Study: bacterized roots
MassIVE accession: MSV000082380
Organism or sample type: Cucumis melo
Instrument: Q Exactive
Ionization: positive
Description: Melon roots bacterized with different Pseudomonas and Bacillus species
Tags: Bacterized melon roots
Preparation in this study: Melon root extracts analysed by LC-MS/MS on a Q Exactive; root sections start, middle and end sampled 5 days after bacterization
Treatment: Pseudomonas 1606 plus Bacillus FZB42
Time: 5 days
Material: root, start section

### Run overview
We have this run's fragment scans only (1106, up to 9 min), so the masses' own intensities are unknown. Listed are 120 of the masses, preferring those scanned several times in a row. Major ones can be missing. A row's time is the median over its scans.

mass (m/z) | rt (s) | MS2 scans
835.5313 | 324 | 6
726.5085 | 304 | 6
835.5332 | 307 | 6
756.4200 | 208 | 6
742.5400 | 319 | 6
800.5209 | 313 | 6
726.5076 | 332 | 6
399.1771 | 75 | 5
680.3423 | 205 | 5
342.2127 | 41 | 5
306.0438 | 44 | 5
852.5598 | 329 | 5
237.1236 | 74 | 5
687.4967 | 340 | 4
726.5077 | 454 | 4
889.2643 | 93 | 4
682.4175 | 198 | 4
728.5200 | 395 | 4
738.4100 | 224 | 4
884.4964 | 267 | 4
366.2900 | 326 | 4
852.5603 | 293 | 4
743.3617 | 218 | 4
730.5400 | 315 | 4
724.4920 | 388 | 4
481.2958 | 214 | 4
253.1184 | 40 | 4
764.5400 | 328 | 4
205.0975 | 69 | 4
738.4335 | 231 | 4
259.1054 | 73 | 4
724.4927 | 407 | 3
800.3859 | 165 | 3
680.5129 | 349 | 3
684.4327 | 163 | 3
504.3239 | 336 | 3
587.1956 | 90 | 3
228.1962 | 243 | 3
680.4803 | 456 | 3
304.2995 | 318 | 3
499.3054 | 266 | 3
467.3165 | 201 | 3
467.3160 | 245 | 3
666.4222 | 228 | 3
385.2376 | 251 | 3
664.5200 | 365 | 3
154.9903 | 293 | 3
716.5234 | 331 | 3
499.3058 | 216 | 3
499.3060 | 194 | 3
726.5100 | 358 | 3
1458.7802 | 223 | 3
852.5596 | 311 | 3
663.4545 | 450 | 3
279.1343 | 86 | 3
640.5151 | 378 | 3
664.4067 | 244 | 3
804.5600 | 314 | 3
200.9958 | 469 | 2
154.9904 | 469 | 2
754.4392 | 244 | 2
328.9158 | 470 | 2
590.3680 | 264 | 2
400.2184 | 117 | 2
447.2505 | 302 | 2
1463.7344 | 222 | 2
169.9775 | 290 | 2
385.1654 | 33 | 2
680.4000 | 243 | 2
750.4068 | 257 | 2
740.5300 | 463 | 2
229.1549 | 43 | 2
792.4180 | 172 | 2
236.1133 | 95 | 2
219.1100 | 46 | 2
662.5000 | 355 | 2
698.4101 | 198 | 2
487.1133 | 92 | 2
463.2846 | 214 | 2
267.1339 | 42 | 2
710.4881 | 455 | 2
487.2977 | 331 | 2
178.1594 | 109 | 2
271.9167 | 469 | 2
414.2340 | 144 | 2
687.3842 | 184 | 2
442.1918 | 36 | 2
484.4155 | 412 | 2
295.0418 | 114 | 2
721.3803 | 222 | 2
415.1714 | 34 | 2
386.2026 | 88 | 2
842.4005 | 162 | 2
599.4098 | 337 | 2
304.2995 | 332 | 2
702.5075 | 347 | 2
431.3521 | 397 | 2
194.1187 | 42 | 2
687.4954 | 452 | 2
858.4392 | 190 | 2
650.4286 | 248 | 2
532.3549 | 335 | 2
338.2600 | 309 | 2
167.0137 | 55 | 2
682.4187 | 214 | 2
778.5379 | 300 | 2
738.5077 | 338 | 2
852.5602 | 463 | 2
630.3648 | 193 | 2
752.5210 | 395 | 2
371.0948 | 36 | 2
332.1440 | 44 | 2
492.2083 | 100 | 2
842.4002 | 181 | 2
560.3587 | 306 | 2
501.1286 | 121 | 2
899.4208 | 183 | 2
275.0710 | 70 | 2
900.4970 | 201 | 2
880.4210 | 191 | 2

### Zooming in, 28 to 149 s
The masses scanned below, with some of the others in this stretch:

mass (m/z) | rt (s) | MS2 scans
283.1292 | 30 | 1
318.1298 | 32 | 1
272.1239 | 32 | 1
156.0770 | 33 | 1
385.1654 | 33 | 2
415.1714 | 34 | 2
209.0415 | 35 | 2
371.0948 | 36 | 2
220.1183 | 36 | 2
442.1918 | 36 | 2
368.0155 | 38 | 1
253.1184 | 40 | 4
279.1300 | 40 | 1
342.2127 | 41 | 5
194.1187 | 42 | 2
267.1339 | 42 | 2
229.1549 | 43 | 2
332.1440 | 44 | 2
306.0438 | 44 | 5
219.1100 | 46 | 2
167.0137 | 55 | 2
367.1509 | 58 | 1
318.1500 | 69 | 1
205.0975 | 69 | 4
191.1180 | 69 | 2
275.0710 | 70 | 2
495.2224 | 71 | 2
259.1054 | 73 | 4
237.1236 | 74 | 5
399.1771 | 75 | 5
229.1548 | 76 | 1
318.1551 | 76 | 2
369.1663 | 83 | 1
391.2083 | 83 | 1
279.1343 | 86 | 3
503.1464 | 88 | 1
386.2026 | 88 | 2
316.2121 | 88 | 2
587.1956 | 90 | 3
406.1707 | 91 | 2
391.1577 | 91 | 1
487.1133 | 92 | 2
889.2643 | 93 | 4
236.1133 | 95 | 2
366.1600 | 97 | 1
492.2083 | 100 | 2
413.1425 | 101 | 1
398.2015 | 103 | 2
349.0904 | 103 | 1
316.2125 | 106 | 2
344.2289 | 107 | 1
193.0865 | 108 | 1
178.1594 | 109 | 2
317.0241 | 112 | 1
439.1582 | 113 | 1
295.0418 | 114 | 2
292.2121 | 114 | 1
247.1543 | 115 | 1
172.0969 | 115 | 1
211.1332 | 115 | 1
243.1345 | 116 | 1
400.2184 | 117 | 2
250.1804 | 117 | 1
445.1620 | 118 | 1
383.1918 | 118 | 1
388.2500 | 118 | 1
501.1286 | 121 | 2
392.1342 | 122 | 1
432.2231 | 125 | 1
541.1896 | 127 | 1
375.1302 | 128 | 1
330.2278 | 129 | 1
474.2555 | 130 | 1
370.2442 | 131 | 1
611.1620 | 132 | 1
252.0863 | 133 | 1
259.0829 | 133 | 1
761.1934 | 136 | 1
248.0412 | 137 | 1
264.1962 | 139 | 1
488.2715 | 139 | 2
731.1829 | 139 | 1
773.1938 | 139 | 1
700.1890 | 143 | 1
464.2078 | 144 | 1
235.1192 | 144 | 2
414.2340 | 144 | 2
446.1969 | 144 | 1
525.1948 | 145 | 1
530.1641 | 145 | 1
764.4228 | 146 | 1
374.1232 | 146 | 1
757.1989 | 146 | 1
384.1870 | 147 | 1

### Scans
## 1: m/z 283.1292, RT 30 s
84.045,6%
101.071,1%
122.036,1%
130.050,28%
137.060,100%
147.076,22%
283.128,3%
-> Likely formula C13H18N2O5 ([M+H]+, ion C13H19N2O5+). Estimated probability 1.00. Likely class: Carboxylic acids and derivatives.
Peak assignments: m/z 283.128 C13H19N2O5+ (precursor) | m/z 147.076 C5H11N2O3+ | m/z 137.060 C8H9O2+ | m/z 130.050 C5H8NO3+ | m/z 84.045 C4H6NO+
Possible structures for C13H18N2O5 [M+H]+ (probability): COc1cc(CNC(CCC(N)=O)C(=O)O)ccc1O 13% | COc1cc(CNC(=O)CCC(N)C(=O)O)ccc1O (in silico) 6% | not listed 81%

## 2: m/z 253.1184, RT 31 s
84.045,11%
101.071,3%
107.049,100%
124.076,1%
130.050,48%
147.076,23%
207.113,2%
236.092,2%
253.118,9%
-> Likely formula C12H16N2O4 ([M+H]+, ion C12H17N2O4+). Estimated probability 0.99. Likely class: Carboxylic acids and derivatives.
Peak assignments: m/z 253.118 C12H17N2O4+ (precursor) | m/z 147.076 C5H11N2O3+ | m/z 130.050 C5H8NO3+ | m/z 107.049 C7H7O+ | m/z 84.045 C4H6NO+
Possible structures for C12H16N2O4 [M+H]+ (probability): NC(CCC(=O)NCc1ccc(O)cc1)C(=O)O 42% | NC(CCC(=O)NCc1ccccc1O)C(=O)O 7% | not listed 51%

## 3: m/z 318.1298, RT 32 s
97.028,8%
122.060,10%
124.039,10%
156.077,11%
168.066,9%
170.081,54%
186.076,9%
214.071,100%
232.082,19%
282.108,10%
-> Likely formula C12H19N3O7 ([M+H]+, ion C12H20N3O7+). Estimated probability 0.96.
Peak assignments: m/z 282.108 C12H16N3O5+ | m/z 232.082 C9H14NO6+ | m/z 214.071 C9H12NO5+ | m/z 186.076 C8H12NO4+ | m/z 170.081 C8H12NO3+ | m/z 168.066 C8H10NO3+ | m/z 156.077 C6H10N3O2+ | m/z 124.039 C6H6NO2+ | m/z 122.060 C7H8NO+ | m/z 97.028 C5H5O2+

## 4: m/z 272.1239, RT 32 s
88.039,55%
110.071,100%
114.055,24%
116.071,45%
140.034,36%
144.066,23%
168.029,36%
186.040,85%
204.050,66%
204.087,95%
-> Best ion formula, uncertain: C11H18N3O5+. Estimated probability 0.69.
Peak assignments: m/z 204.087 C8H14NO5+ | m/z 186.040 C7H8NO5+ | m/z 168.029 C7H6NO4+ | m/z 144.066 C6H10NO3+ | m/z 140.034 C6H6NO3+ | m/z 116.071 C5H10NO2+ | m/z 114.055 C5H8NO2+ | m/z 110.071 C5H8N3+ | m/z 88.039 C3H6NO2+

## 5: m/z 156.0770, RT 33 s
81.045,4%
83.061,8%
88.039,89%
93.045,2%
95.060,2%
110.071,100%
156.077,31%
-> The ion is C6H10N3O2+. Estimated probability 1.00. Likely class: Carboxylic acids and derivatives.
Peak assignments: m/z 156.077 C6H10N3O2+ (precursor) | m/z 110.071 C5H8N3+ | m/z 88.039 C3H6NO2+ | m/z 83.061 C4H7N2+

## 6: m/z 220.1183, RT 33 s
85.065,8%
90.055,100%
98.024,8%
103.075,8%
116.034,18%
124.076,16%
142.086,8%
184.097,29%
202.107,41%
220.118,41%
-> Neutral formula C9H17NO5 ([M+H]+); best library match pantothenic acid, SMILES CC(C)(CO)C(O)C(=O)NCCC(=O)O.
Peak assignments: m/z 220.118 C9H18NO5+ (precursor) | m/z 202.107 C9H16NO4+ | m/z 184.097 C9H14NO3+ | m/z 142.086 C7H12NO2+ | m/z 124.076 C7H10NO+ | m/z 116.034 C4H6NO3+ (*C(=O)NCCC(=O)O) | m/z 103.075 C5H11O2+ (*C(O)C(C)(C)CO) | m/z 98.024 C4H4NO2+ | m/z 90.055 C3H8NO2+ | m/z 85.065 C5H9O+

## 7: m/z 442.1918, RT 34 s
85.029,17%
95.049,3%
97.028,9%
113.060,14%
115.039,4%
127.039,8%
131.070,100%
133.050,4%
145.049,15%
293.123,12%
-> Likely formula C17H28O12 ([M+NH4]+, ion C17H32NO12+). Estimated probability 0.99.
Peak assignments: m/z 293.123 C12H21O8+ | m/z 145.049 C6H9O4+ | m/z 133.050 C5H9O4+ | m/z 131.070 C6H11O3+ | m/z 127.039 C6H7O3+ | m/z 115.039 C5H7O3+ | m/z 113.060 C6H9O2+ | m/z 97.028 C5H5O2+ | m/z 85.029 C4H5O2+

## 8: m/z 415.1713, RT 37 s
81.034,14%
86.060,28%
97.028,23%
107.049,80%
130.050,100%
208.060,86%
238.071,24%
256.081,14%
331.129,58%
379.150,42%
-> Likely formula C18H26N2O9 ([M+H]+, ion C18H27N2O9+). Estimated probability 0.96.
Peak assignments: m/z 379.150 C18H23N2O7+ | m/z 331.129 C17H19N2O5+ | m/z 256.081 C11H14NO6+ | m/z 238.071 C11H12NO5+ | m/z 208.060 C10H10NO4+ | m/z 130.050 C5H8NO3+ | m/z 107.049 C7H7O+ | m/z 97.028 C5H5O2+ | m/z 86.060 C4H8NO+ | m/z 81.034 C5H5O+

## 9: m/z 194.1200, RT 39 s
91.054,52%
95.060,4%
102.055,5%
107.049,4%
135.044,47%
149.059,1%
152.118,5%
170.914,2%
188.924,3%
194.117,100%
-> The ion is C11H16NO2+. Estimated probability 0.90.
Peak assignments: m/z 194.117 C11H16NO2+ (precursor) | m/z 135.044 C8H7O2+ | m/z 107.049 C7H7O+ | m/z 102.055 C4H8NO2+ | m/z 91.054 C7H7+

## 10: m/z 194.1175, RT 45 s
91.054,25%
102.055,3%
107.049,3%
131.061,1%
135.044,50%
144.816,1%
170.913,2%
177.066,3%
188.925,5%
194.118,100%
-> The ion is C11H16NO2+. Estimated probability 1.00.
Peak assignments: m/z 194.118 C11H16NO2+ (precursor) | m/z 135.044 C8H7O2+ | m/z 107.049 C7H7O+ | m/z 102.055 C4H8NO2+ | m/z 91.054 C7H7+
Possible structures for C11H16NO2 [M]+ (probability): benzyl-(carboxymethyl)-dimethylazanium, C[N+](C)(CC(=O)O)Cc1ccccc1 6% | (4-carboxyphenyl)methyl-trimethylazanium, C[N+](C)(C)Cc1ccc(C(=O)O)cc1 4% | not listed 90%

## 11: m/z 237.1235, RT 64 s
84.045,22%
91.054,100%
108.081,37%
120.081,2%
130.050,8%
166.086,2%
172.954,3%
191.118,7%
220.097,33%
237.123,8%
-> Likely formula C12H16N2O3 ([M+H]+, ion C12H17N2O3+). Estimated probability 0.99.
Peak assignments: m/z 237.123 C12H17N2O3+ (precursor) | m/z 220.097 C12H14NO3+ | m/z 191.118 C11H15N2O+ | m/z 130.050 C5H8NO3+ | m/z 108.081 C7H10N+ | m/z 91.054 C7H7+ | m/z 84.045 C4H6NO+
Possible structures for C12H16N2O3 [M+H]+ (probability): 2-amino-5-(benzylamino)-5-oxopentanoic acid, NC(CCC(=O)NCc1ccccc1)C(=O)O (in silico) 22% | not listed 78%

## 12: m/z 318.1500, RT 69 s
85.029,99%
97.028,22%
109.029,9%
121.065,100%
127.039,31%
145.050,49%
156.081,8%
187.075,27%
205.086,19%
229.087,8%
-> Fragments with one fitting formula: 156.081 C11H10N+, 127.039 C6H7O3+, 121.065 C8H9O+, 109.029 C6H5O2+, 97.028 C5H5O2+, 85.029 C4H5O2+. No formula scored well. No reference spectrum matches.

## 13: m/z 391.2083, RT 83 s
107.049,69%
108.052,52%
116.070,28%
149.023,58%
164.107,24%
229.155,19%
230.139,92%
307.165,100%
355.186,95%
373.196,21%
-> Likely formula C17H30N2O8 ([M+H]+, ion C17H31N2O8+). Estimated probability 0.95.
Peak assignments: m/z 373.196 C17H29N2O7+ | m/z 355.186 C17H27N2O6+ | m/z 307.165 C16H23N2O4+ | m/z 230.139 C11H20NO4+ | m/z 229.155 C11H21N2O3+ | m/z 164.107 C10H14NO+ | m/z 149.023 C8H5O3+ | m/z 116.070 C5H10NO2+ | m/z 107.049 C7H7O+
Possible structures for C17H30N2O8 [M+H]+ (probability): CC(C)CC(NCC(=O)C(O)C(O)C(O)CO)C(=O)N1CCCC1C(=O)O (in silico) 15% | not listed 85%

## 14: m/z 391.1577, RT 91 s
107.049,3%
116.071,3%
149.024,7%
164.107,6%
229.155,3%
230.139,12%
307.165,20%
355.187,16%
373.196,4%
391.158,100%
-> The ion is C15H28NaO10+. Another ion of the same compound would help confirm this.

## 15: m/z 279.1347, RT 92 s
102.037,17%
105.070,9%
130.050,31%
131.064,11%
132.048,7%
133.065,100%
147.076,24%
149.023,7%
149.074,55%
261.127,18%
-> Best ion formula, uncertain: C14H19N2O4+. A better scan would help confirm this. Estimated probability 0.70.
Peak assignments: m/z 149.023 C8H5O3+ | m/z 147.076 C5H11N2O3+ | m/z 133.065 C9H9O+ | m/z 130.050 C5H8NO3+ | m/z 105.070 C8H9+

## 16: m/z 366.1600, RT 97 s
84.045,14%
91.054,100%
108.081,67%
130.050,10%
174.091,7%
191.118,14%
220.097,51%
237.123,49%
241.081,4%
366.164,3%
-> Fragments with one fitting formula: 130.050 C5H8NO3+, 108.081 C7H10N+, 91.054 C7H7+, 84.045 C4H6NO+. Possible markers: 91.054 (benzyl or tropylium). No formula scored well. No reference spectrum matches.

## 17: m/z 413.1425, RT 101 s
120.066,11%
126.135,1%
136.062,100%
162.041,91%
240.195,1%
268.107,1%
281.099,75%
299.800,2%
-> Likely N6-Threonylcarbamoyladenosine, CC(O)C(NC(=O)Nc1ncnc2c1ncn2C1OC(CO)C(O)C1O)C(=O)O (C15H20N6O8, [M+H]+). Estimated probability 0.76. Likely class: Purine nucleosides.
Peak assignments: m/z 281.099 C10H13N6O4+ (*n1cnc2c(NC(=O)NC(C(=O)O)C(C)O)ncnc21) | m/z 162.041 C6H4N5O+ | m/z 136.062 C5H6N5+ protonated adenine | m/z 120.066 C4H10NO3+ (*NC(C(=O)O)C(C)O)
Possible structures for C15H20N6O8 [M+H]+ (probability): N6-Threonylcarbamoyladenosine, CC(O)C(NC(=O)Nc1ncnc2c1ncn2C1OC(CO)C(O)C1O)C(=O)O 76% | not listed 24%

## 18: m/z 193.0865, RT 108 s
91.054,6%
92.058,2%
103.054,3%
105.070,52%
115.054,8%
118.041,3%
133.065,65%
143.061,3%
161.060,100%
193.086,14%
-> The ion is C11H13O3+. Estimated probability 1.00.
Peak assignments: m/z 193.086 C11H13O3+ (precursor) | m/z 161.060 C10H9O2+ | m/z 133.065 C9H9O+ | m/z 115.054 C9H7+ | m/z 105.070 C8H9+ | m/z 91.054 C7H7+

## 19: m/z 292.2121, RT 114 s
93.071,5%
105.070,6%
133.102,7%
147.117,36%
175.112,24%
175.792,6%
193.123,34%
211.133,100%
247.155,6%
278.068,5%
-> Best ion formula, uncertain: C14H30NO5+. Estimated probability 0.62.
Peak assignments: m/z 247.155 C12H23O5+ | m/z 211.133 C12H19O3+ | m/z 193.123 C12H17O2+ | m/z 175.112 C12H15O+ | m/z 147.117 C11H15+ | m/z 133.102 C10H13+ | m/z 105.070 C8H9+

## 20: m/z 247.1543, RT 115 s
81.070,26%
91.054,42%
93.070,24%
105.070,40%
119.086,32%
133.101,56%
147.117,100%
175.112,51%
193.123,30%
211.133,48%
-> Tentatively 5-hydroxydodecanedioic acid, O=C(O)CCCCCCC(O)CCCC(=O)O or a related isomer (C12H22O5, [M+H]+). Estimated probability 0.51.
Peak assignments: m/z 211.133 C12H19O3+ | m/z 193.123 C12H17O2+ | m/z 175.112 C12H15O+ | m/z 147.117 C11H15+ | m/z 133.101 C10H13+ | m/z 119.086 C9H11+ | m/z 105.070 C8H9+ | m/z 93.070 C7H9+ | m/z 91.054 C7H7+ | m/z 81.070 C6H9+

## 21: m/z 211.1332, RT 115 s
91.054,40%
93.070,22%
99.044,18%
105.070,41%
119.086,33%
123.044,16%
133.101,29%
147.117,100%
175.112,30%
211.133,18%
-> Elutes with scan 20, and together they fit one molecule, C12H22O5, as [M+H]+ there and [M+H-2H2O]+ here. The ion is then C12H19O3+.
Peak assignments: m/z 211.133 C12H19O3+ (precursor) | m/z 175.112 C12H15O+ | m/z 147.117 C11H15+ | m/z 133.101 C10H13+ | m/z 123.044 C7H7O2+ | m/z 119.086 C9H11+ | m/z 105.070 C8H9+ | m/z 99.044 C5H7O2+ | m/z 93.070 C7H9+ | m/z 91.054 C7H7+

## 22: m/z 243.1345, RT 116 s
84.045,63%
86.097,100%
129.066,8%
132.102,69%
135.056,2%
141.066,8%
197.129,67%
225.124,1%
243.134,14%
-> Likely formula C11H18N2O4 ([M+H]+, ion C11H19N2O4+). Estimated probability 0.83.
Peak assignments: m/z 243.134 C11H19N2O4+ (precursor) | m/z 197.129 C10H17N2O2+ | m/z 141.066 C6H9N2O2+ | m/z 132.102 C6H14NO2+ | m/z 129.066 C5H9N2O2+ | m/z 86.097 C5H12N+ | m/z 84.045 C4H6NO+
Possible structures for C11H18N2O4 [M+H]+ (probability): 3-(5-butan-2-yl-3,6-dioxopiperazin-2-yl)propanoic acid, CCC(C)C1NC(=O)C(CCC(=O)O)NC1=O 5% | PyroglutamylIsoleucine, CCC(C)C(NC(=O)C1CCC(=O)N1)C(=O)O 5% | Pyroglutamylleucine, CC(C)CC(NC(=O)C1CCC(=O)N1)C(=O)O 5% | not listed 85%

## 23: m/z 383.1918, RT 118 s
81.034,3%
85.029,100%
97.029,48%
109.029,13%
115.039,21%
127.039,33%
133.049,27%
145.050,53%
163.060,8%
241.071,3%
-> Likely formula C16H30O10 ([M+H]+, ion C16H31O10+). Estimated probability 0.97.
Peak assignments: m/z 163.060 C6H11O5+ | m/z 145.050 C6H9O4+ | m/z 133.049 C5H9O4+ | m/z 127.039 C6H7O3+ | m/z 115.039 C5H7O3+ | m/z 109.029 C6H5O2+ | m/z 97.029 C5H5O2+ | m/z 85.029 C4H5O2+

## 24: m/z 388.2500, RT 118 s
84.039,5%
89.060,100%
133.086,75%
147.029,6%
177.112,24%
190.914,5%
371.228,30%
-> Fragments with one fitting formula: 133.086 C6H13O3+, 89.060 C4H9O2+. Possible markers: 133.086 (polyethylene glycol unit), 89.060 (polyethylene glycol unit). No formula scored well. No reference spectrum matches.

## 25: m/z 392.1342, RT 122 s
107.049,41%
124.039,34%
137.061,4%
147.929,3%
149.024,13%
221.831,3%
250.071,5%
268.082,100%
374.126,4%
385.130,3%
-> Likely formula C19H21NO8 ([M+H]+, ion C19H22NO8+). Estimated probability 0.99. Likely class: Organooxygen compounds.
Peak assignments: m/z 268.082 C12H14NO6+ | m/z 250.071 C12H12NO5+ | m/z 149.024 C8H5O3+ | m/z 124.039 C6H6NO2+ | m/z 107.049 C7H7O+
Possible structures for C19H21NO8 [M+H]+ (probability): O=C(OCC1OC(Oc2ccccc2CO)C(O)C(O)C1O)c1cccnc1 (in silico) 18% | not listed 82%

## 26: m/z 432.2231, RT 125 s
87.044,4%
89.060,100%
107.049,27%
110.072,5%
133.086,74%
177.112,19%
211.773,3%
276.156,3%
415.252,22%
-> Formula candidates: C20H34NO9+ 0.77. The first would be C20H30O9 as [M+NH4]+. Under C20H34NO9+: assigned ions: 177.112 C8H17O4+, 133.086 C6H13O3+, 107.049 C7H7O+, 89.060 C4H9O2+. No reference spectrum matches.

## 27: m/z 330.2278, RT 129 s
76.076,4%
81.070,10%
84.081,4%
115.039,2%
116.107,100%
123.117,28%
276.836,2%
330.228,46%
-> Likely formula C17H31NO5 ([M+H]+, ion C17H32NO5+). Estimated probability 0.97.
Peak assignments: m/z 330.228 C17H32NO5+ (precursor) | m/z 123.117 C9H15+ | m/z 116.107 C6H14NO+ | m/z 81.070 C6H9+ | m/z 76.076 C3H10NO+
Possible structures for C17H31NO5 [M+H]+ (probability): COCCN1C(C)(C)CC(OC(=O)CCCC(=O)O)CC1(C)C (in silico) 9% | COCCN1C(C)(C)CC(OC(=O)CCC(=O)OC)CC1(C)C (in silico) 6% | not listed 85%

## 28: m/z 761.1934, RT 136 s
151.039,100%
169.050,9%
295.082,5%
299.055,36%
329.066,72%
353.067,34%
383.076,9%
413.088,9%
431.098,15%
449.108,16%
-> Likely formula C35H36O19 ([M+H]+, ion C35H37O19+). Estimated probability 1.00.
Peak assignments: m/z 449.108 C21H21O11+ | m/z 431.098 C21H19O10+ | m/z 413.088 C21H17O9+ | m/z 383.076 C20H15O8+ | m/z 353.067 C19H13O7+ | m/z 329.066 C17H13O7+ | m/z 299.055 C16H11O6+ | m/z 295.082 C14H15O7+ | m/z 169.050 C8H9O4+ | m/z 151.039 C8H7O3+
Possible structures for C35H36O19 [M+H]+ (probability): COc1cc(C(=O)OCC2OC(OC3C(c4c(O)cc5oc(-c6ccc(O)c(O)c6)cc(=O)c5c4O)OC(CO)C(O)C3O)C(O)C(O)C2O)ccc1O (in silico) 16% | COc1cc(C(=O)OCC2OC(Oc3cc4oc(-c5ccc(O)c(O)c5)cc(=O)c4c(O)c3C3OC(CO)C(O)C(O)C3O)C(O)C(O)C2O)ccc1O (in silico) 6% | not listed 78%

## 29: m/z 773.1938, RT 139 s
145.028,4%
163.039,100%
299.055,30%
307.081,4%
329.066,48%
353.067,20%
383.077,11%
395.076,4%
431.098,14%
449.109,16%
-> Likely formula C36H36O19 ([M+H]+, ion C36H37O19+). Estimated probability 1.00.
Peak assignments: m/z 449.109 C21H21O11+ | m/z 431.098 C21H19O10+ | m/z 383.077 C20H15O8+ | m/z 353.067 C19H13O7+ | m/z 329.066 C17H13O7+ | m/z 299.055 C16H11O6+ | m/z 163.039 C9H7O3+
Possible structures for C36H36O19 [M+H]+ (probability): O=C(C=Cc1ccc(O)c(O)c1)OCC1OC(OC2C(c3c(O)cc4oc(-c5ccc(O)c(O)c5)cc(=O)c4c3O)OC(CO)C(O)C2O)C(O)C(O)C1O (in silico) 14% | O=C(C=Cc1ccc(O)c(O)c1)OCC1OC(Oc2cc3oc(-c4ccc(O)c(O)c4)cc(=O)c3c(O)c2C2OC(CO)C(O)C(O)C2O)C(O)C(O)C1O (in silico) 6% | not listed 80%

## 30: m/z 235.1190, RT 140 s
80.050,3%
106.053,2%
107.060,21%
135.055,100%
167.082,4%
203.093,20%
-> The ion is C11H15N4O2+. Estimated probability 0.94.
Peak assignments: m/z 203.093 C10H11N4O+ | m/z 135.055 C7H7N2O+ | m/z 107.060 C6H7N2+

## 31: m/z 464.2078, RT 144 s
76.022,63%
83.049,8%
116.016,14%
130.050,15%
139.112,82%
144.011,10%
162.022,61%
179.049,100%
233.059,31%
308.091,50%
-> Likely formula C19H33N3O8S ([M+H]+, ion C19H34N3O8S+). Estimated probability 0.99. Likely class: Carboxylic acids and derivatives.
Peak assignments: m/z 308.091 C10H18N3O6S+ | m/z 162.022 C5H8NO3S+ | m/z 144.011 C5H6NO2S+ | m/z 139.112 C9H15O+ | m/z 130.050 C5H8NO3+ | m/z 116.016 C4H6NOS+ | m/z 83.049 C5H7O+ | m/z 76.022 C2H6NS+
Possible structures for C19H33N3O8S [M+H]+ (probability): GSHNA, CCCCCC1OC(O)CC1SCC(NC(=O)CCC(N)C(=O)O)C(=O)NCC(=O)O 43% | 4-hydroxynonenal glutathione, CCCCCC(O)C(CC=O)SCC(NC(=O)CCC(N)C(=O)O)C(=O)NCC(=O)O 22% | CCCCCC(O)CC=C(O)NC(CCC(=O)NC(CS)C(=O)NCC(=O)O)C(=O)O 3% | not listed 32%

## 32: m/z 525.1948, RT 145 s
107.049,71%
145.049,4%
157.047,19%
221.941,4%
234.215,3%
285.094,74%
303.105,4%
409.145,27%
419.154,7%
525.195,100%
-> Likely formula C23H34O12 ([M+Na]+, ion C23H34NaO12+). Estimated probability 0.98.
Peak assignments: m/z 525.195 C23H34NaO12+ (precursor) | m/z 409.145 C18H26NaO9+ | m/z 303.105 C11H20NaO8+ | m/z 285.094 C11H18NaO7+ | m/z 157.047 C5H10NaO4+ | m/z 145.049 C6H9O4+ | m/z 107.049 C7H7O+

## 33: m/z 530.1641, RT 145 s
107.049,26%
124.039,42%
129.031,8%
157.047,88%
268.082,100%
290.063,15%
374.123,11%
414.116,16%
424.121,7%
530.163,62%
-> Best ion formula, uncertain: C24H29NNaO11+. Estimated probability 0.50.
Peak assignments: m/z 530.163 C24H29NNaO11+ (precursor) | m/z 424.121 C17H23NNaO10+ | m/z 414.116 C19H21NNaO8+ | m/z 290.063 C12H13NNaO6+ | m/z 268.082 C12H14NO6+ | m/z 157.047 C5H10NaO4+ | m/z 129.031 C7H6NaO+ | m/z 124.039 C6H6NO2+ | m/z 107.049 C7H7O+

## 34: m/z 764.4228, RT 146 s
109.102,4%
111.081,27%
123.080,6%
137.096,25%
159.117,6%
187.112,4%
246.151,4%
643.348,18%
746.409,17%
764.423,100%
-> Neutral losses: H2O to 746.409. Fragments with one fitting formula: 159.117 C12H15+, 137.096 C9H13O+, 123.080 C8H11O+, 111.081 C7H11O+, 109.102 C8H13+. No formula scored well. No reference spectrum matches.

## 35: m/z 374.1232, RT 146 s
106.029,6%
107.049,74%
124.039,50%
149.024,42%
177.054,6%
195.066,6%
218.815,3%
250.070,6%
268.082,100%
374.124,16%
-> Formula candidates: C19H20NO7+ 0.84. Under C19H20NO7+: peaks explained: 268.082 C12H14NO6+, 250.070 C12H12NO5+, 195.066 C10H11O4+, 177.054 C10H9O3+, 149.024 C8H5O3+, 107.049 C7H7O+. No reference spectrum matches. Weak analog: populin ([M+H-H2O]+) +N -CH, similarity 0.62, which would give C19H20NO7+.

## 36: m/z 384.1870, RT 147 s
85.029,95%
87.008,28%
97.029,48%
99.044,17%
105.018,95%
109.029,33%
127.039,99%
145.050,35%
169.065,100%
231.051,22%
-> Likely formula C15H26O10 ([M+NH4]+, ion C15H30NO10+). Estimated probability 0.98.
Peak assignments: m/z 169.065 C12H9O+ | m/z 145.050 C6H9O4+ | m/z 127.039 C6H7O3+ | m/z 109.029 C6H5O2+ | m/z 105.018 C3H5O4+ | m/z 99.044 C5H7O2+ | m/z 97.029 C5H5O2+ | m/z 87.008 C3H3O3+ | m/z 85.029 C4H5O2+
Possible structures for C15H26O10 [M+NH4]+ (probability): CCCCOCCOC1OC(COC(=O)CC(=O)O)C(O)C(O)C1O (in silico) 19% | not listed 81%

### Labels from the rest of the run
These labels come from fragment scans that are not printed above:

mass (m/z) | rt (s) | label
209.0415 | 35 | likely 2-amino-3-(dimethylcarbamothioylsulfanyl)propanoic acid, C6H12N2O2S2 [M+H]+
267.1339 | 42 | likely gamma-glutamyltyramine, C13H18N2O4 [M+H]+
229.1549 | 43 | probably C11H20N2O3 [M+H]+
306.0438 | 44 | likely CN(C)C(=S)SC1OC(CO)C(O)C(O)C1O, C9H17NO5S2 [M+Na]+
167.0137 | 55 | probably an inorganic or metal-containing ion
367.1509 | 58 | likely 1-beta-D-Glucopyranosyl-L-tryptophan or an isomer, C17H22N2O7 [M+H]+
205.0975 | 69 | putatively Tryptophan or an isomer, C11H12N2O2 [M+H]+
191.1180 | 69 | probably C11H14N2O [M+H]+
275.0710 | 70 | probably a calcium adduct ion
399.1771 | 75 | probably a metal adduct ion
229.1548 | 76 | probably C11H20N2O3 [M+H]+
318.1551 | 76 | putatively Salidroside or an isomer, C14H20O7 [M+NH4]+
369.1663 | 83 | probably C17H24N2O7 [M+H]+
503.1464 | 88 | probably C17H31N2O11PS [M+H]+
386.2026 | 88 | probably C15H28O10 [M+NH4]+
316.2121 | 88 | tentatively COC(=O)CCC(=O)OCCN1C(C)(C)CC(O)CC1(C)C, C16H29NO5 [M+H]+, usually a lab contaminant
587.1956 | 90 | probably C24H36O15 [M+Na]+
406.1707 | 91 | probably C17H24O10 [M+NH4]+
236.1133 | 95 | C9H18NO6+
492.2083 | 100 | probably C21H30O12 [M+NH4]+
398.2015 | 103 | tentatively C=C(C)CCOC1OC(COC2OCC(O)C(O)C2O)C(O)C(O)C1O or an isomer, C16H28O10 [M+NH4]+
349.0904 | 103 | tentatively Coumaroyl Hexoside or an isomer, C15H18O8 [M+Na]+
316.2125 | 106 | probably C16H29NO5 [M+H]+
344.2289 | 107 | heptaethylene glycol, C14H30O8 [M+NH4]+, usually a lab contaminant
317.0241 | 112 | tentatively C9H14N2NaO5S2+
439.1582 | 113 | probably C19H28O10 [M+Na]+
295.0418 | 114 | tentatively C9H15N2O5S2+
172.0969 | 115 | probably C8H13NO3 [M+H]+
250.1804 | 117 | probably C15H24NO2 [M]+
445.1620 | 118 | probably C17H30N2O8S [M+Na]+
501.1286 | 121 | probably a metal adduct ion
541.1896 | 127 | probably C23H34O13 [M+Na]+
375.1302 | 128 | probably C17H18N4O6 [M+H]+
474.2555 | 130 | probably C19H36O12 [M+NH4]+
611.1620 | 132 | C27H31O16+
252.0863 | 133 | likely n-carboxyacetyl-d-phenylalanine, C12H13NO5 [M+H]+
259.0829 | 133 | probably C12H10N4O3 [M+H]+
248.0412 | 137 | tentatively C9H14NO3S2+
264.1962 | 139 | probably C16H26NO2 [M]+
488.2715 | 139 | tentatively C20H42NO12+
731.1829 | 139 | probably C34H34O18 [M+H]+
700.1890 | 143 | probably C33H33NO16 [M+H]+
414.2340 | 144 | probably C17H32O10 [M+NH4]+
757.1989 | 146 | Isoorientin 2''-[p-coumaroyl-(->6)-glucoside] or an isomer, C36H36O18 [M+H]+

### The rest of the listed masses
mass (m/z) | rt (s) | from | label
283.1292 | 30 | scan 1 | probably C13H18N2O5 [M+H]+
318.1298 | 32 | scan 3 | probably C12H19N3O7 [M+H]+
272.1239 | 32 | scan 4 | tentatively C11H18N3O5+
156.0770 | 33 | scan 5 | C6H10N3O2+
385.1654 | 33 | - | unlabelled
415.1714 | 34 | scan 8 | probably C18H26N2O9 [M+H]+
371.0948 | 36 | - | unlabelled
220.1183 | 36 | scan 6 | putatively pantothenic acid, C9H17NO5 [M+H]+
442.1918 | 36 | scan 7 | probably C17H28O12 [M+NH4]+
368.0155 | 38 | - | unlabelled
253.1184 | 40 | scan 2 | probably C12H16N2O4 [M+H]+
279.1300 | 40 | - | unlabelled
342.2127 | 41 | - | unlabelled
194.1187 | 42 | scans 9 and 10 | C11H16NO2+
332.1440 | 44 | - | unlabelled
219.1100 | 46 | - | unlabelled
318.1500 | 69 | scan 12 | unlabelled
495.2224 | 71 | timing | probably [2M+Na]+ of the molecule that gives 237.1236 (C12H16N2O3)
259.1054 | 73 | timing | probably [M+Na]+ of the molecule that gives 237.1236 (C12H16N2O3)
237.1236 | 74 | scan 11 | probably C12H16N2O3 [M+H]+
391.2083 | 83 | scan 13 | probably C17H30N2O8 [M+H]+
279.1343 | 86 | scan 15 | tentatively C14H19N2O4+
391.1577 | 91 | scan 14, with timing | probably [M+Na]+ of the molecule that gives 386.2026 (C15H28O10)
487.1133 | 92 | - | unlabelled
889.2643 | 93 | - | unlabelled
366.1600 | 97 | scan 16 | unlabelled
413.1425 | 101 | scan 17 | likely N6-Threonylcarbamoyladenosine, C15H20N6O8 [M+H]+
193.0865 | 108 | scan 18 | C11H13O3+
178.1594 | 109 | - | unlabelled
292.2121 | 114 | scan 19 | tentatively C14H30NO5+
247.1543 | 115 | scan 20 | tentatively 5-hydroxydodecanedioic acid or an isomer, C12H22O5 [M+H]+
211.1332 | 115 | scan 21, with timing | probably [M+H-2H2O]+ of the molecule that gives 247.1543 (tentatively 5-hydroxydodecanedioic acid or an isomer)
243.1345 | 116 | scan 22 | probably C11H18N2O4 [M+H]+
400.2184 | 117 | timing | probably [M+NH4]+ of the molecule that gives 383.1918 (C16H30O10)
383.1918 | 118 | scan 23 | probably C16H30O10 [M+H]+
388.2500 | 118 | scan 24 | unlabelled
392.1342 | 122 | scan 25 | probably C19H21NO8 [M+H]+
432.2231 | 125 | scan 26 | unlabelled
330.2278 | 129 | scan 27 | probably C17H31NO5 [M+H]+
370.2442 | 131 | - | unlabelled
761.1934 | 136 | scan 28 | probably C35H36O19 [M+H]+
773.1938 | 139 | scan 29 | probably C36H36O19 [M+H]+
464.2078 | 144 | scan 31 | probably C19H33N3O8S [M+H]+
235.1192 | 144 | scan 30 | C11H15N4O2+
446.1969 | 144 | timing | probably [M+H-H2O]+ of the molecule that gives 464.2078 (C19H33N3O8S)
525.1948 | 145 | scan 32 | probably C23H34O12 [M+Na]+
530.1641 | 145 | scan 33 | tentatively C24H29NNaO11+
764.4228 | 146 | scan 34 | unlabelled
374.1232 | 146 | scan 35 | unlabelled
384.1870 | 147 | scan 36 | probably C15H26O10 [M+NH4]+

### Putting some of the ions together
- At 74 s, 3 masses probably come from one molecule, C12H16N2O3: 237.1236 [M+H]+, 259.1054 [M+Na]+ and 495.2224 [2M+Na]+.
- At 88 s, 2 masses probably come from one molecule, C15H28O10: 386.2026 [M+NH4]+ and 391.1577 [M+Na]+.
- At 115 s, 2 masses probably come from one molecule, tentatively 5-hydroxydodecanedioic acid or an isomer (C12H22O5): 247.1543 [M+H]+ and 211.1332 [M+H-2H2O]+.
- At 118 s, 2 masses probably come from one molecule, C16H30O10: 383.1918 [M+H]+ and 400.2184 [M+NH4]+.
- At 144 s, 2 masses probably come from one molecule, C19H33N3O8S: 464.2078 [M+H]+ and 446.1969 [M+H-H2O]+.